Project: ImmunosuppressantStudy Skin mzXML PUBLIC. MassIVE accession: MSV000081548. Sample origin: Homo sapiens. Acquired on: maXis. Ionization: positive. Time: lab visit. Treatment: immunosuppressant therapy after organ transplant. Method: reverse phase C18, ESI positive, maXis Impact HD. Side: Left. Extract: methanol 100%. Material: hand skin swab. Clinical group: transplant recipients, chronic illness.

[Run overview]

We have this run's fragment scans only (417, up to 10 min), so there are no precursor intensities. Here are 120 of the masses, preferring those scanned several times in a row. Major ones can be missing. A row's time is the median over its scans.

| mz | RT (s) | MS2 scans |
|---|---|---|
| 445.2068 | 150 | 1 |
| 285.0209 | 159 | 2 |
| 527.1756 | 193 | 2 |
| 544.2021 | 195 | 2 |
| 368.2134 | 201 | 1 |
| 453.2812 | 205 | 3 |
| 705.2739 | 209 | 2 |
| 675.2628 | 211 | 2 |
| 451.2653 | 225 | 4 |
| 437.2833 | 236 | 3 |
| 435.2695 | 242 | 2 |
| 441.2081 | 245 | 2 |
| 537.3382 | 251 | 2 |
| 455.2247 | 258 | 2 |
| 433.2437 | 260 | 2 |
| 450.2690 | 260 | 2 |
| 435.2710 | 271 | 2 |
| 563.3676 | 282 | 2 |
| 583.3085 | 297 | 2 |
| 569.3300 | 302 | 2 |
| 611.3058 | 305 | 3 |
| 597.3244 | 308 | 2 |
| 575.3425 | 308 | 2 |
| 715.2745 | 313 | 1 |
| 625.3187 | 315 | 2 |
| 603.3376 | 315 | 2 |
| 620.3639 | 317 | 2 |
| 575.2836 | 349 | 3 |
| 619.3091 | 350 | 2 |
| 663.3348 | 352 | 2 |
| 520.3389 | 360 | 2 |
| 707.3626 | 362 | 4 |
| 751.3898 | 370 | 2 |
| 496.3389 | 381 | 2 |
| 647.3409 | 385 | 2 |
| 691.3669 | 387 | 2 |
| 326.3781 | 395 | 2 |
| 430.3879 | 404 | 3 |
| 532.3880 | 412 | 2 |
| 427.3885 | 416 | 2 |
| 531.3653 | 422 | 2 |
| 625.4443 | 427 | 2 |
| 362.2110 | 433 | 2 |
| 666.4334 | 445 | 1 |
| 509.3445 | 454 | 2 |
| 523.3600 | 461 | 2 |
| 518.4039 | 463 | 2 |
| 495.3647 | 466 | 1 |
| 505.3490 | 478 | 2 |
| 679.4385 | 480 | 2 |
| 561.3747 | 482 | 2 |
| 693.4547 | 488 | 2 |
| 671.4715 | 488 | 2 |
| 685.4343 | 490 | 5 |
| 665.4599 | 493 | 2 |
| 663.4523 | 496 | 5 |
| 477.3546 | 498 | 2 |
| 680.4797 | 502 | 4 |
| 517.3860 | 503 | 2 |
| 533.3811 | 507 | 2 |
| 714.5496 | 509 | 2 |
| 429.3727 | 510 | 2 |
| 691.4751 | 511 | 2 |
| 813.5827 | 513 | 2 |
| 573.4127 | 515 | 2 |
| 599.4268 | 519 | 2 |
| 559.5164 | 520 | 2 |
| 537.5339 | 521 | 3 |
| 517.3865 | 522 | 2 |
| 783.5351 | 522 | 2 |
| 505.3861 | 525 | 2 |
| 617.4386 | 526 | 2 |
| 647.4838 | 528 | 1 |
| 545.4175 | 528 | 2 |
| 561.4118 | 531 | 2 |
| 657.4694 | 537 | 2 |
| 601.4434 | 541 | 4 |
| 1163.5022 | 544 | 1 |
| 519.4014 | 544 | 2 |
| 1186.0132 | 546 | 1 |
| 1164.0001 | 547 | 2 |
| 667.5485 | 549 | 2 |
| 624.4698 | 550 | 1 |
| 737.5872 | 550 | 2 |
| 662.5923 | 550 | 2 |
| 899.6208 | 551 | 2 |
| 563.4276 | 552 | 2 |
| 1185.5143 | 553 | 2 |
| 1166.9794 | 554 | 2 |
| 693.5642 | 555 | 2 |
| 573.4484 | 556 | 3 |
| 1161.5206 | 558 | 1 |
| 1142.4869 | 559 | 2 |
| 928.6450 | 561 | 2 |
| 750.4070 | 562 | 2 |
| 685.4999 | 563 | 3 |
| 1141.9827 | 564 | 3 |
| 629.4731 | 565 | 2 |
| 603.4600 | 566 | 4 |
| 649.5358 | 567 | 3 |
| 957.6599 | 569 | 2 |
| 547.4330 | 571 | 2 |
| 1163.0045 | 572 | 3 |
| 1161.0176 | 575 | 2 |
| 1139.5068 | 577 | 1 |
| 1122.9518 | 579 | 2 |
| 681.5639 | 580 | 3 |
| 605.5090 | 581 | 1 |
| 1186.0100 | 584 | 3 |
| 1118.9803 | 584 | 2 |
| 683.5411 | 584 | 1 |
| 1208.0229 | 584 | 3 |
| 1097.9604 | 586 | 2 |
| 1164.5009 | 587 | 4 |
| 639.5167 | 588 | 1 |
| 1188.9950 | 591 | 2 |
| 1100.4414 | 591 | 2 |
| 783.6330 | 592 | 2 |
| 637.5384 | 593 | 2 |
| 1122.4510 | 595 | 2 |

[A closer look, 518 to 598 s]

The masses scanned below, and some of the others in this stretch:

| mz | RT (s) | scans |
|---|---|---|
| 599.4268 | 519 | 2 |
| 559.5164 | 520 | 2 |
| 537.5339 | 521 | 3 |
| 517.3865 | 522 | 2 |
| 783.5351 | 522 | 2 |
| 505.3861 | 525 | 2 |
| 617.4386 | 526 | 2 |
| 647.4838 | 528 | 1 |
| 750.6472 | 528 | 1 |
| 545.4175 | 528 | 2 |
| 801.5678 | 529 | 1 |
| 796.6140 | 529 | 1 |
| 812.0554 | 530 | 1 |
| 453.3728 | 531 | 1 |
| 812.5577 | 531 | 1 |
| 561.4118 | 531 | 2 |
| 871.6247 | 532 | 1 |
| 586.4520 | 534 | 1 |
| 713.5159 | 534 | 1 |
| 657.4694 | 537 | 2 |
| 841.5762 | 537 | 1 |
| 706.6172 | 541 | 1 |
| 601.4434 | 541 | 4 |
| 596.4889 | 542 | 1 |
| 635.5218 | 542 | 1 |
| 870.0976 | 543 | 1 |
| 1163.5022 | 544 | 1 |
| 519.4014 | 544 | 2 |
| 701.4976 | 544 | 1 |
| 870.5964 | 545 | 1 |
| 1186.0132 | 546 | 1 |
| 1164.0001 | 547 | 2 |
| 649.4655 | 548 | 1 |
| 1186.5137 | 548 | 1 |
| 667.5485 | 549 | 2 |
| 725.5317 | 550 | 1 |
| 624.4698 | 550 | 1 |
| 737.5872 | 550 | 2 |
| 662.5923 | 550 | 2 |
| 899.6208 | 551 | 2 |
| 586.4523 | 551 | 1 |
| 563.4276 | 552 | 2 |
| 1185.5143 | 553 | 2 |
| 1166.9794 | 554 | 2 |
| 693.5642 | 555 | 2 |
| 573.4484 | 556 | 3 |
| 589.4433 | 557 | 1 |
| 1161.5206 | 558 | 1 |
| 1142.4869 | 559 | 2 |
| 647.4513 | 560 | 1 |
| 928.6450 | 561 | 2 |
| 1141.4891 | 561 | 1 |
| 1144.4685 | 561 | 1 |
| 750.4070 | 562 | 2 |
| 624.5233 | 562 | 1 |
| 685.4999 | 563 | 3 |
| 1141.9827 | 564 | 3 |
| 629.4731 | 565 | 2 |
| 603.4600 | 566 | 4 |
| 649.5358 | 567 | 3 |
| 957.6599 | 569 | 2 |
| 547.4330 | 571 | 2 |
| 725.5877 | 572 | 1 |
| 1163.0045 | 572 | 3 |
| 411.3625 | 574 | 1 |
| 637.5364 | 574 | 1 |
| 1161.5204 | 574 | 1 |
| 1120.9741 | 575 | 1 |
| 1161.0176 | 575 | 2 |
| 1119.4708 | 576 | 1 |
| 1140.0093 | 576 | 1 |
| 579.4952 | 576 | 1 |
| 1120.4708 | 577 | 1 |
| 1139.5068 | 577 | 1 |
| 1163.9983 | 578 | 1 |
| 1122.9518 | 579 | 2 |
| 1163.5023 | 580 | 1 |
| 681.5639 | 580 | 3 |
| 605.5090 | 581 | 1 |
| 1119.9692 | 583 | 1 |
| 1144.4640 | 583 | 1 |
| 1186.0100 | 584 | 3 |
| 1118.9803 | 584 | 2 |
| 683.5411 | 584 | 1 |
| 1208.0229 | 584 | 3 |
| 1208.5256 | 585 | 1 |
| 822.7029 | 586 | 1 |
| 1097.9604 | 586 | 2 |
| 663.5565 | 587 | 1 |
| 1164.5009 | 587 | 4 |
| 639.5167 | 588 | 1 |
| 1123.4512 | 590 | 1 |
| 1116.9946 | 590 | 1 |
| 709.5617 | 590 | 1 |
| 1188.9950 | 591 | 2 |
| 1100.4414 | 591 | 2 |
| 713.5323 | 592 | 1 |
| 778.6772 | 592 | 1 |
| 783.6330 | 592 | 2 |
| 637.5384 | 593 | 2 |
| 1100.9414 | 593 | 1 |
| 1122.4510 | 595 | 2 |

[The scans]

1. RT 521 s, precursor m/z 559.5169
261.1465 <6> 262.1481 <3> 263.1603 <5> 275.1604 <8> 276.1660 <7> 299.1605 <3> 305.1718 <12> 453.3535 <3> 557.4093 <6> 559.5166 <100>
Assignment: Composition C34H68N2NaO2+; not identified further. Another ion of the same compound would help confirm this.

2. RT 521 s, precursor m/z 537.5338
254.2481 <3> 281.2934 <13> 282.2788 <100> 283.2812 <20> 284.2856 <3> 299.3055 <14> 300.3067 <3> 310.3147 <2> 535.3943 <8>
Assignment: [M+H]+ of C34H68N2O2; a weak lead is N-[2-(hexadecanoylamino)ethyl]hexadecanamide, CCCCCCCCCCCCCCCC(=O)NCCNC(=O)CCCCCCCCCCCCCCC or something close to it. Likely class: Fatty Acyls.
Peak assignments: 281.2934 = C18H37N2+ | 282.2788 = C18H36NO+ | 299.3055 = C18H39N2O+

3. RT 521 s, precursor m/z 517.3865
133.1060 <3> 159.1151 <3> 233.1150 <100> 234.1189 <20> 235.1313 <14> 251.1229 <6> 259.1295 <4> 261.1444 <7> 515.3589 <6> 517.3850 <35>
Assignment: Tentative composition C30H54NaO5+. Another ion of the same compound would help confirm this.
Peak assignments: 233.1150 = C12H18NaO3+ | 235.1313 = C12H20NaO3+ | 259.1295 = C14H20NaO3+ | 517.3850 = precursor

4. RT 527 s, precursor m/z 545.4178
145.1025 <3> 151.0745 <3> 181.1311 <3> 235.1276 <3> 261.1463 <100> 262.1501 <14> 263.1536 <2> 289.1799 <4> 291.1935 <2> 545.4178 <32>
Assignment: Likely formula C32H58O5 ([M+Na]+, ion C32H58NaO5+).
Structure candidates for C32H58O5 [M+Na]+, most likely first: CCCCCCCCCCCCCCCCCC(=O)OC1CCC(C)C23OC(C)C(CC(O)C12C)C3O (in silico) 0.04 | CCCCCCCCCCCCCCCCCC(=O)OC1CCC(O)C2CC(=O)OC(C)CCCCC12 (in silico) 0.03 | CCCCCCCCCCCCCCCCCOC1OC2OC3(C)CCC4C(C)CCC(C1C)C24OO3 (in silico) 0.03 | other 0.90
Peak assignments: 261.1463 = C14H22NaO3+ | 289.1799 = C18H25O3+ | 545.4178 = precursor

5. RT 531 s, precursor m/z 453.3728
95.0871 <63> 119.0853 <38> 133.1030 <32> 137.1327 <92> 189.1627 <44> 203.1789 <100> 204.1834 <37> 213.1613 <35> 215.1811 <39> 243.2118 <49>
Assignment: Composition C31H49O2+; not identified further. Likely class: Prenol lipids.
Peak assignments: 119.0853 = C9H11+ | 137.1327 = C10H17+ | 189.1627 = C14H21+ | 203.1789 = C15H23+ | 243.2118 = C18H27+

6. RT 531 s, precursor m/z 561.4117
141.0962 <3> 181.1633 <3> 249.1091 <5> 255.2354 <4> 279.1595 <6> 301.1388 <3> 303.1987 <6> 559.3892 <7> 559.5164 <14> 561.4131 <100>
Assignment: Tentative composition C32H58NaO6+. Another ion of the same compound would help confirm this.

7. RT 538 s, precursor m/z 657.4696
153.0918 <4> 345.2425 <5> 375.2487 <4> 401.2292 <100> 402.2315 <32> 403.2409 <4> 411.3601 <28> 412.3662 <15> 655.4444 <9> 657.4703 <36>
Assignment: Likely formula C38H66O7 ([M+Na]+, ion C38H66NaO7+). A better scan would help confirm this.
Peak assignments: 345.2425 = C22H33O3+ | 401.2292 = C22H34NaO5+ | 657.4703 = precursor

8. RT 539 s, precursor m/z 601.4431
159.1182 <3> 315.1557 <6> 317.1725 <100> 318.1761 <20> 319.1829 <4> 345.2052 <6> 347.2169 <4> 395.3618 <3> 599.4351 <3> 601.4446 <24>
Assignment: Tentative composition C37H61O6+. A better scan would help confirm this.

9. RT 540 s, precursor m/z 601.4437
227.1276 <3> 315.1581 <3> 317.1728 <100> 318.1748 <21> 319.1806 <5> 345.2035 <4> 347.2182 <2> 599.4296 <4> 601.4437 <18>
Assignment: Tentative composition C37H61O6+. A better scan would help confirm this.
Peak assignments: 317.1728 = C19H25O4+ | 601.4437 = precursor

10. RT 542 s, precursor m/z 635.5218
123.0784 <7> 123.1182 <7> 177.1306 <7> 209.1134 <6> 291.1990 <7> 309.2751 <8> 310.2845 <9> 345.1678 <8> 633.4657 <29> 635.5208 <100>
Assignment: Formula: undetermined. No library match.

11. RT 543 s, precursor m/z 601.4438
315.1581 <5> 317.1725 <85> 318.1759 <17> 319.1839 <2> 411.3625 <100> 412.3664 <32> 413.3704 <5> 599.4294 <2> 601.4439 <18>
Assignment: Tentative composition C37H61O6+. A better scan would help confirm this.

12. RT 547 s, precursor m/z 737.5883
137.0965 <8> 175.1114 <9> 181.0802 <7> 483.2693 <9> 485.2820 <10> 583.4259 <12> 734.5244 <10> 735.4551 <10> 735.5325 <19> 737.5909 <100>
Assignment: By mass alone: 137.0965 C9H13O+. Formula: undetermined. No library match.

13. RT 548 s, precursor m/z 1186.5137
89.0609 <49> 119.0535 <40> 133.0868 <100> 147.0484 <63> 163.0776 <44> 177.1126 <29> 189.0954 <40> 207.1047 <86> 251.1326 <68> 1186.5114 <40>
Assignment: By mass alone: 133.0868 C6H13O3+. Formula: undetermined. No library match.

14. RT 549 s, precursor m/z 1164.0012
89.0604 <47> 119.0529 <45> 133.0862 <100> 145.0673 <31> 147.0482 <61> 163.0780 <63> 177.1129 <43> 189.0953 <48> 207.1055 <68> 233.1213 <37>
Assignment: By mass alone: 89.0604 C4H9O2+. Formula: undetermined. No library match.

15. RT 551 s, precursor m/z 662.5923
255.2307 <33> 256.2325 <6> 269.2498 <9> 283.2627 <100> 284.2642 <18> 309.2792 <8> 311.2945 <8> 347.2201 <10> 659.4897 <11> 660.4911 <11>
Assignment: [M+NH4]+ of C38H76O7; a weak lead is CCCCCCCCCCCCCCCC(=O)OCCOCCOCCOCCOCCOCCCCCCCCCCCC or something close to it.
Peak assignments: 255.2307 = C16H31O2+ | 283.2627 = C18H35O2+ | 309.2792 = C20H37O2+ | 311.2945 = C20H39O2+

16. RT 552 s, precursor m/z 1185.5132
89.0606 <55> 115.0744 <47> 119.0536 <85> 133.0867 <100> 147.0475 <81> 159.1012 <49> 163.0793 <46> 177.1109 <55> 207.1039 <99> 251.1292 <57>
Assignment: By mass alone: 133.0867 C6H13O3+, 89.0606 C4H9O2+. Formula: undetermined. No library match.

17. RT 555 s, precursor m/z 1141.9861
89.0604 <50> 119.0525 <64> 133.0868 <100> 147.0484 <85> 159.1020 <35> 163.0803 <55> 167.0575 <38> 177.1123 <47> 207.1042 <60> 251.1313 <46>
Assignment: By mass alone: 159.1020 C8H15O3+, 133.0868 C6H13O3+, 89.0604 C4H9O2+. Formula: undetermined. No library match.

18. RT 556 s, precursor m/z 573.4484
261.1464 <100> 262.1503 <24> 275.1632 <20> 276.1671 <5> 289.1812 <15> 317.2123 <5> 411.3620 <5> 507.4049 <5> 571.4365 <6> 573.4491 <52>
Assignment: Tentative composition C36H61O5+. A better scan would help confirm this.

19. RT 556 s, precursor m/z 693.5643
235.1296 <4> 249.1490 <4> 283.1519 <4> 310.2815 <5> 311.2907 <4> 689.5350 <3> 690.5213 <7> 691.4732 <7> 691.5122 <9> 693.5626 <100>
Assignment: Formula: undetermined. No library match.

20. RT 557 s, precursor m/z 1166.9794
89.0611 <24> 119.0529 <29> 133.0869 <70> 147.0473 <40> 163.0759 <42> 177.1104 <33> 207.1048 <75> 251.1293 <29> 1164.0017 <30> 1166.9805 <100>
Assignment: By mass alone: 133.0869 C6H13O3+. Formula: undetermined. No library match.

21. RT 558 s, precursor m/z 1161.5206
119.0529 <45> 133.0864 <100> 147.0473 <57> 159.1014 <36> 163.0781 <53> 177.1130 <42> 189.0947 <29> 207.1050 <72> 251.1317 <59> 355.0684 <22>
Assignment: By mass alone: 133.0864 C6H13O3+. Formula: undetermined. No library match.

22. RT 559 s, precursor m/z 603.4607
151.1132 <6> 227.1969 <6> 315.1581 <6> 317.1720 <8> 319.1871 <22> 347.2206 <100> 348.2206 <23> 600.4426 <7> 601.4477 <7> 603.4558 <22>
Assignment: Tentative composition C37H63O6+. A better scan would help confirm this.
Peak assignments: 315.1581 = C19H23O4+ | 347.2206 = C21H31O4+ | 603.4558 = precursor

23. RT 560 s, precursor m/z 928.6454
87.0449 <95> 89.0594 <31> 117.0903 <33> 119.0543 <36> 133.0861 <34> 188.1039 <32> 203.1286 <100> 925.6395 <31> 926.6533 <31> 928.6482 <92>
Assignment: By mass alone: 89.0594 C4H9O2+, 87.0449 C4H7O2+. Formula: undetermined. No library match.

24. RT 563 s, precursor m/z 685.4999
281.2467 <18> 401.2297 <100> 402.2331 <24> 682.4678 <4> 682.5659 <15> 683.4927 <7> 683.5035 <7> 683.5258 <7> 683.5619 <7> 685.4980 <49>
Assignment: Tentative composition C40H70NaO7+.
Peak assignments: 401.2297 = C22H34NaO5+ | 685.4980 = precursor

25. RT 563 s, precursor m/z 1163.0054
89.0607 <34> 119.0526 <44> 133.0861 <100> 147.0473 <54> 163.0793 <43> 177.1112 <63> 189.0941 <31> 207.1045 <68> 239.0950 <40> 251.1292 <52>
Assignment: By mass alone: 89.0607 C4H9O2+. Formula: undetermined. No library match.

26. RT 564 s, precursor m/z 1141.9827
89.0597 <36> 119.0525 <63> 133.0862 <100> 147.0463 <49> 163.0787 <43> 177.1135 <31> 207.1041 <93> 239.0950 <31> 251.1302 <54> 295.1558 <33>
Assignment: By mass alone: 133.0862 C6H13O3+, 89.0597 C4H9O2+. Formula: undetermined. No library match.

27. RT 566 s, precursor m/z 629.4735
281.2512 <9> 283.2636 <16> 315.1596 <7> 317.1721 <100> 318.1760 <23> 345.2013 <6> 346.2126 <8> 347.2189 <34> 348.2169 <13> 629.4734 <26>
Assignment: Tentative composition C37H66NaO6+. Another ion of the same compound would help confirm this.
Peak assignments: 283.2636 = C18H35O2+ | 317.1721 = C17H26NaO4+ | 347.2189 = C19H32NaO4+ | 629.4734 = precursor

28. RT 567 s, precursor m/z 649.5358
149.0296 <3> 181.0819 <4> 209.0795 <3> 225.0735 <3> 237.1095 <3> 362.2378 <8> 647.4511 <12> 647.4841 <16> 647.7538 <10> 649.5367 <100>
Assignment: Formula: undetermined. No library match.

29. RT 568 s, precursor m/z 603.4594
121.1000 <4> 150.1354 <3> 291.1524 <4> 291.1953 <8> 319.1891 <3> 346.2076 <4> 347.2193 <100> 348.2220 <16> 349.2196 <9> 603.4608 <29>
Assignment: Tentative composition C37H63O6+. A better scan would help confirm this.

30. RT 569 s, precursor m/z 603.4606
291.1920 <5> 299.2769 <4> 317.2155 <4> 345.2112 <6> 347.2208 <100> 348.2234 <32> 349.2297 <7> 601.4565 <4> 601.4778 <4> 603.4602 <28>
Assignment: Tentative composition C37H63O6+. A better scan would help confirm this.
Peak assignments: 347.2208 = C21H31O4+ | 603.4602 = precursor

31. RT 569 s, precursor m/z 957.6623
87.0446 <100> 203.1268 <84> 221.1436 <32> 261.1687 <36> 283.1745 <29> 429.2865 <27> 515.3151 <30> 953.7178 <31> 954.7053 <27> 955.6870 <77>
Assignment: By mass alone: 87.0446 C4H7O2+. Formula: undetermined. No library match.

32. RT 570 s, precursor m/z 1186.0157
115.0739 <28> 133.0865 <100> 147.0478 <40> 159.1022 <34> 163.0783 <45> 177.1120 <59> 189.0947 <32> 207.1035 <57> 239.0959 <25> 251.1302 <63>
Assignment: By mass alone: 159.1022 C8H15O3+, 133.0865 C6H13O3+. Formula: undetermined. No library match.

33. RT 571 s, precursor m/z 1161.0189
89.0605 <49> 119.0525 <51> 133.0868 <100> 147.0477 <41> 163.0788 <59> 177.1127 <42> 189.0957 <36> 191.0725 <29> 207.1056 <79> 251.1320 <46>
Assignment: By mass alone: 133.0868 C6H13O3+, 89.0605 C4H9O2+. Formula: undetermined. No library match.

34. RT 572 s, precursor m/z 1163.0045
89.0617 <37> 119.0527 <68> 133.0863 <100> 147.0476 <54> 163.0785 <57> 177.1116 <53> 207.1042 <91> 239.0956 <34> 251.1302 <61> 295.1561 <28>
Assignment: By mass alone: 133.0863 C6H13O3+. Formula: undetermined. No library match.

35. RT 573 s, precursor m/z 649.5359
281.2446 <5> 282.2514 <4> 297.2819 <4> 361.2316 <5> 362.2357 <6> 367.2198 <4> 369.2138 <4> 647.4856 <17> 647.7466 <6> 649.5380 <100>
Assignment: Formula: undetermined. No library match.

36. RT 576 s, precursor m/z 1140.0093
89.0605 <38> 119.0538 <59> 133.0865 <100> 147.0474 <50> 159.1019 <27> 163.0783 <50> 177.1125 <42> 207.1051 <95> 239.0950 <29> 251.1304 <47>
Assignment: By mass alone: 159.1019 C8H15O3+, 133.0865 C6H13O3+, 89.0605 C4H9O2+. Formula: undetermined. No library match.

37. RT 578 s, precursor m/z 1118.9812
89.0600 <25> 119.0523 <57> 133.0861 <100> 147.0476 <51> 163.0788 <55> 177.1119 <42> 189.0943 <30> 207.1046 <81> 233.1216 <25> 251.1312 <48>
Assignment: By mass alone: 89.0600 C4H9O2+. Formula: undetermined. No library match.

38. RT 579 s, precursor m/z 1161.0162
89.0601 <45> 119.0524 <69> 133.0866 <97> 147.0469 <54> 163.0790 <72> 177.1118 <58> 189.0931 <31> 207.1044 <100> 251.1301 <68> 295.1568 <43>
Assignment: By mass alone: 133.0866 C6H13O3+, 89.0601 C4H9O2+. Formula: undetermined. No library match.

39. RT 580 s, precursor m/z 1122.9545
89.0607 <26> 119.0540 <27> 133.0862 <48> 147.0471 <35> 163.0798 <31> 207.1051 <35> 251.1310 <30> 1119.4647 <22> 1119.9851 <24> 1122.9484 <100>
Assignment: By mass alone: 89.0607 C4H9O2+. Formula: undetermined. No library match.

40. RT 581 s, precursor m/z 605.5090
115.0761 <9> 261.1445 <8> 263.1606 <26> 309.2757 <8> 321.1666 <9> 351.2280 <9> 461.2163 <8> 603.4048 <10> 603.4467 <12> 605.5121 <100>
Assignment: By mass alone: 115.0761 C6H11O2+. Formula: undetermined. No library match.

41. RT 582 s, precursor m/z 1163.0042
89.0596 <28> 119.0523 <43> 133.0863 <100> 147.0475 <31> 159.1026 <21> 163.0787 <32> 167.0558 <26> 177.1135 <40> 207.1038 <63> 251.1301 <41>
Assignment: By mass alone: 159.1026 C8H15O3+, 133.0863 C6H13O3+, 89.0596 C4H9O2+. Formula: undetermined. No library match.

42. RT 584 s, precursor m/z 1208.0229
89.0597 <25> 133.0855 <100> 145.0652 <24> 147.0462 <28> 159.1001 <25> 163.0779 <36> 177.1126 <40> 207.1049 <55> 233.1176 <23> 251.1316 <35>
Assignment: By mass alone: 89.0597 C4H9O2+. Formula: undetermined. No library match.

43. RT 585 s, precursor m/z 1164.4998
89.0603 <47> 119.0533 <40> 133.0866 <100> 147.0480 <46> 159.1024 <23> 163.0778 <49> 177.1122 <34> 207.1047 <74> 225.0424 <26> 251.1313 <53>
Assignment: By mass alone: 159.1024 C8H15O3+, 133.0866 C6H13O3+, 89.0603 C4H9O2+. Formula: undetermined. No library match.

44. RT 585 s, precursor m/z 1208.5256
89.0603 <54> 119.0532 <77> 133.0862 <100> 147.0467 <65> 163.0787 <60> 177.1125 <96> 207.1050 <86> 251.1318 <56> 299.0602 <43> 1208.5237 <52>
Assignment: By mass alone: 133.0862 C6H13O3+, 89.0603 C4H9O2+. Formula: undetermined. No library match.

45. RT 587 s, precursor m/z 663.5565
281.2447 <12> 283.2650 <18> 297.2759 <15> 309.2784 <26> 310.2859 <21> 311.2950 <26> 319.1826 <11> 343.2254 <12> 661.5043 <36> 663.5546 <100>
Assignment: Tentative composition C41H75O6+.

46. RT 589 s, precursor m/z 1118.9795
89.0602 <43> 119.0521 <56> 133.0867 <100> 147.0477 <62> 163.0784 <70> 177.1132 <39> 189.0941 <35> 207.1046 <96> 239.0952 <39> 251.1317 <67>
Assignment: By mass alone: 133.0867 C6H13O3+, 89.0602 C4H9O2+. Formula: undetermined. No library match.

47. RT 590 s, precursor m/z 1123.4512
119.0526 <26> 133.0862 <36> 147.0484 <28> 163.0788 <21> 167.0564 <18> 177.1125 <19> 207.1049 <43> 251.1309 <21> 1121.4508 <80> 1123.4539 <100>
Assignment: Formula: undetermined. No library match.

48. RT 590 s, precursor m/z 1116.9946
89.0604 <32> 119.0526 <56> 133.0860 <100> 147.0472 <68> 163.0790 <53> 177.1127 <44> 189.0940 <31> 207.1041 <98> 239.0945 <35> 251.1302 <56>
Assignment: By mass alone: 89.0604 C4H9O2+. Formula: undetermined. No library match.

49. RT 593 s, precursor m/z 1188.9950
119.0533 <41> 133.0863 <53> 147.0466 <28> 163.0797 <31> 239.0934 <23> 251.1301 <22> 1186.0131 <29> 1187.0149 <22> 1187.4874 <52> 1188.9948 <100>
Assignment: By mass alone: 133.0863 C6H13O3+. Formula: undetermined. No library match.

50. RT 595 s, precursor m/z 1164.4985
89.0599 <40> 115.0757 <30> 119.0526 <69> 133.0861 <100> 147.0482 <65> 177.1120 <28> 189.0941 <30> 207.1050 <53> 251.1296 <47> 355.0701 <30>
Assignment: By mass alone: 115.0757 C6H11O2+, 89.0599 C4H9O2+. Formula: undetermined. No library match.

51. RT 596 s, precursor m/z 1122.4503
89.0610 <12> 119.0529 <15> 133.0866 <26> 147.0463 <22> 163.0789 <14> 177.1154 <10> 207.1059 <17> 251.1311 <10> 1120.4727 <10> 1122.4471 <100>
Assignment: By mass alone: 133.0866 C6H13O3+. Formula: undetermined. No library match.

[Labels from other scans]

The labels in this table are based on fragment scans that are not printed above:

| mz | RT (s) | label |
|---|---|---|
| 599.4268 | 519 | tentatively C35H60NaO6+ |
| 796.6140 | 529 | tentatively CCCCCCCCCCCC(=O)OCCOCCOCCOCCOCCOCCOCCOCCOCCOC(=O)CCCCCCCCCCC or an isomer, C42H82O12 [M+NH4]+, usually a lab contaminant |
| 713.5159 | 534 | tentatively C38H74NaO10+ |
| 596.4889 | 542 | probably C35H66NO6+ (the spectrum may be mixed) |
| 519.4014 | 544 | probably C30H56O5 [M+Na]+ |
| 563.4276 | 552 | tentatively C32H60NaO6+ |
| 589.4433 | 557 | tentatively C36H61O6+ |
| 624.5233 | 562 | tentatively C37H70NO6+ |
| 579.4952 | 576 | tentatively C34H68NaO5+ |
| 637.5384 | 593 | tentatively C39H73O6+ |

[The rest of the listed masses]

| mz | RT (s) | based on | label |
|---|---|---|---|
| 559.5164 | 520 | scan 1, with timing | probably [M+Na]+ of the molecule that gives 537.5339 (tentatively N-[2-(hexadecanoylamino)ethyl]hexadecanamide or an isomer), usually a lab contaminant |
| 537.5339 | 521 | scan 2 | tentatively N-[2-(hexadecanoylamino)ethyl]hexadecanamide or an isomer, C34H68N2O2 [M+H]+, usually a lab contaminant |
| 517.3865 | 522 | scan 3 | tentatively C30H54NaO5+ |
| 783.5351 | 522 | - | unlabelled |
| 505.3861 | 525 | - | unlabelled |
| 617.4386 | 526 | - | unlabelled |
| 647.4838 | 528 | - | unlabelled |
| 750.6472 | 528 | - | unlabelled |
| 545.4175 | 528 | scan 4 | probably C32H58O5 [M+Na]+ |
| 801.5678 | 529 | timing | probably [M+Na]+ of the molecule that gives 796.6140 (C42H82O12), usually a lab contaminant |
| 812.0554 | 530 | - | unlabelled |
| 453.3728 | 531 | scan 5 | C31H49O2+ |
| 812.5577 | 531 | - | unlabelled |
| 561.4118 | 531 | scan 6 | tentatively C32H58NaO6+ |
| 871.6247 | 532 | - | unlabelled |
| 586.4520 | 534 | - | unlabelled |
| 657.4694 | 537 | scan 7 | probably C38H66O7 [M+Na]+ |
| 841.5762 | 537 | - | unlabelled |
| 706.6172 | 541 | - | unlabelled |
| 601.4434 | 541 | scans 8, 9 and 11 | tentatively C37H61O6+ |
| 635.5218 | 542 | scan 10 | unlabelled |
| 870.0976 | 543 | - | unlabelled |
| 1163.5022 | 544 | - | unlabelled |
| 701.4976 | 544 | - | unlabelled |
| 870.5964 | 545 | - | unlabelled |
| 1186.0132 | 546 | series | likely a PEG-type polymer or detergent, one of a series with steps of C2H4O |
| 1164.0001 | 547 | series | likely a PEG-type polymer or detergent, one of a series with steps of C2H4O |
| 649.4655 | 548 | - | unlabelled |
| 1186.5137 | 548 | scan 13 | unlabelled |
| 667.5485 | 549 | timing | probably [M+Na]+ of the molecule that gives 662.5923 (C38H76O7), usually a lab contaminant |
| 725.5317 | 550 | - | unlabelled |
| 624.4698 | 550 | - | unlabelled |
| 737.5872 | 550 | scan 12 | unlabelled |
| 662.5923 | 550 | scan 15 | tentatively CCCCCCCCCCCCCCCC(=O)OCCOCCOCCOCCOCCOCCCCCCCCCCCC or an isomer, C38H76O7 [M+NH4]+, usually a lab contaminant |
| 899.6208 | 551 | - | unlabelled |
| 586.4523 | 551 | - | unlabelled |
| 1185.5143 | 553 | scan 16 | unlabelled |
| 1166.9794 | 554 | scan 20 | unlabelled |
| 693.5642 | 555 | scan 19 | unlabelled |
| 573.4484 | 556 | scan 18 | tentatively C36H61O5+ |
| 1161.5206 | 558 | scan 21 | unlabelled |
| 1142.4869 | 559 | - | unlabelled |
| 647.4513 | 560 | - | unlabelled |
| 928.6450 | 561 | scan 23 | unlabelled |
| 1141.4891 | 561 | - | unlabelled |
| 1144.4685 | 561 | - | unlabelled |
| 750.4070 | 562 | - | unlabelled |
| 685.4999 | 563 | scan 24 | tentatively C40H70NaO7+ |
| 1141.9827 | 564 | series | likely a PEG-type polymer or detergent, one of a series with steps of C2H4O |
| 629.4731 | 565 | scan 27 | tentatively C37H66NaO6+ |
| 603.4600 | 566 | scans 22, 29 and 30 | tentatively C37H63O6+ |
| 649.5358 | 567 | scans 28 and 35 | unlabelled |
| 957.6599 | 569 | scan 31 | unlabelled |
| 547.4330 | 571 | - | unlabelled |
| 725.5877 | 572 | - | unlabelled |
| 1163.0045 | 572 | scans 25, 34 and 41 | unlabelled |
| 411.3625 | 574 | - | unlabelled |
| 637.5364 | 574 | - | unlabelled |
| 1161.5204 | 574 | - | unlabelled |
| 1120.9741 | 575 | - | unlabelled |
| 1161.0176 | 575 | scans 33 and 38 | unlabelled |
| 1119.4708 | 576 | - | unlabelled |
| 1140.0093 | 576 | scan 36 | unlabelled |
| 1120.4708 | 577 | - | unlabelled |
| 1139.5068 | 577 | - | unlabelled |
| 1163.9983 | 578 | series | likely a PEG-type polymer or detergent, one of a series with steps of C2H4O |
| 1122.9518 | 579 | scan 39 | unlabelled |
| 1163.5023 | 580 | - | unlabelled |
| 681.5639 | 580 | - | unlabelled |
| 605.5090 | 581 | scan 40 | unlabelled |
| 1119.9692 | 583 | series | likely a PEG-type polymer or detergent, one of a series with steps of C2H4O |
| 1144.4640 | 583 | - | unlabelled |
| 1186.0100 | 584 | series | likely a PEG-type polymer or detergent, one of a series with steps of C2H4O |
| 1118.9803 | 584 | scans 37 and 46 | unlabelled |
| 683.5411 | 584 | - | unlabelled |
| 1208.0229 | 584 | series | likely a PEG-type polymer or detergent, one of a series with steps of C2H4O |
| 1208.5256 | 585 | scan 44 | unlabelled |
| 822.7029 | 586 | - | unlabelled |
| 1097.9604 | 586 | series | likely a PEG-type polymer or detergent, one of a series with steps of C2H4O |
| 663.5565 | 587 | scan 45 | tentatively C41H75O6+ |
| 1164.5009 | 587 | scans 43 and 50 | unlabelled |
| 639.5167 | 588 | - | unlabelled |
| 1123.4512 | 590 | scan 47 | unlabelled |
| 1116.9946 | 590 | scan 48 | unlabelled |
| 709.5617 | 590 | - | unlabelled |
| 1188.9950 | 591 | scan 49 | unlabelled |
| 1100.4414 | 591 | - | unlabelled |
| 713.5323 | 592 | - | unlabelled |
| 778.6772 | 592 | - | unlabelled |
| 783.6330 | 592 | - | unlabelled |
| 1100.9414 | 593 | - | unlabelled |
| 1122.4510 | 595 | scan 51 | unlabelled |

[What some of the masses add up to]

- At 521 s, 2 masses probably come from one molecule, tentatively N-[2-(hexadecanoylamino)ethyl]hexadecanamide or an isomer (C34H68N2O2), usually a lab contaminant: 537.5339 [M+H]+ and 559.5164 [M+Na]+.
- At 529 s, 2 masses probably come from one molecule, tentatively CCCCCCCCCCCC(=O)OCCOCCOCCOCCOCCOCCOCCOCCOCCOC(=O)CCCCCCCCCCC or an isomer (C42H82O12), usually a lab contaminant: 796.6140 [M+NH4]+ and 801.5678 [M+Na]+.
- At 550 s, 2 masses probably come from one molecule, tentatively CCCCCCCCCCCCCCCC(=O)OCCOCCOCCOCCOCCOCCCCCCCCCCCC or an isomer (C38H76O7), usually a lab contaminant: 662.5923 [M+NH4]+ and 667.5485 [M+Na]+.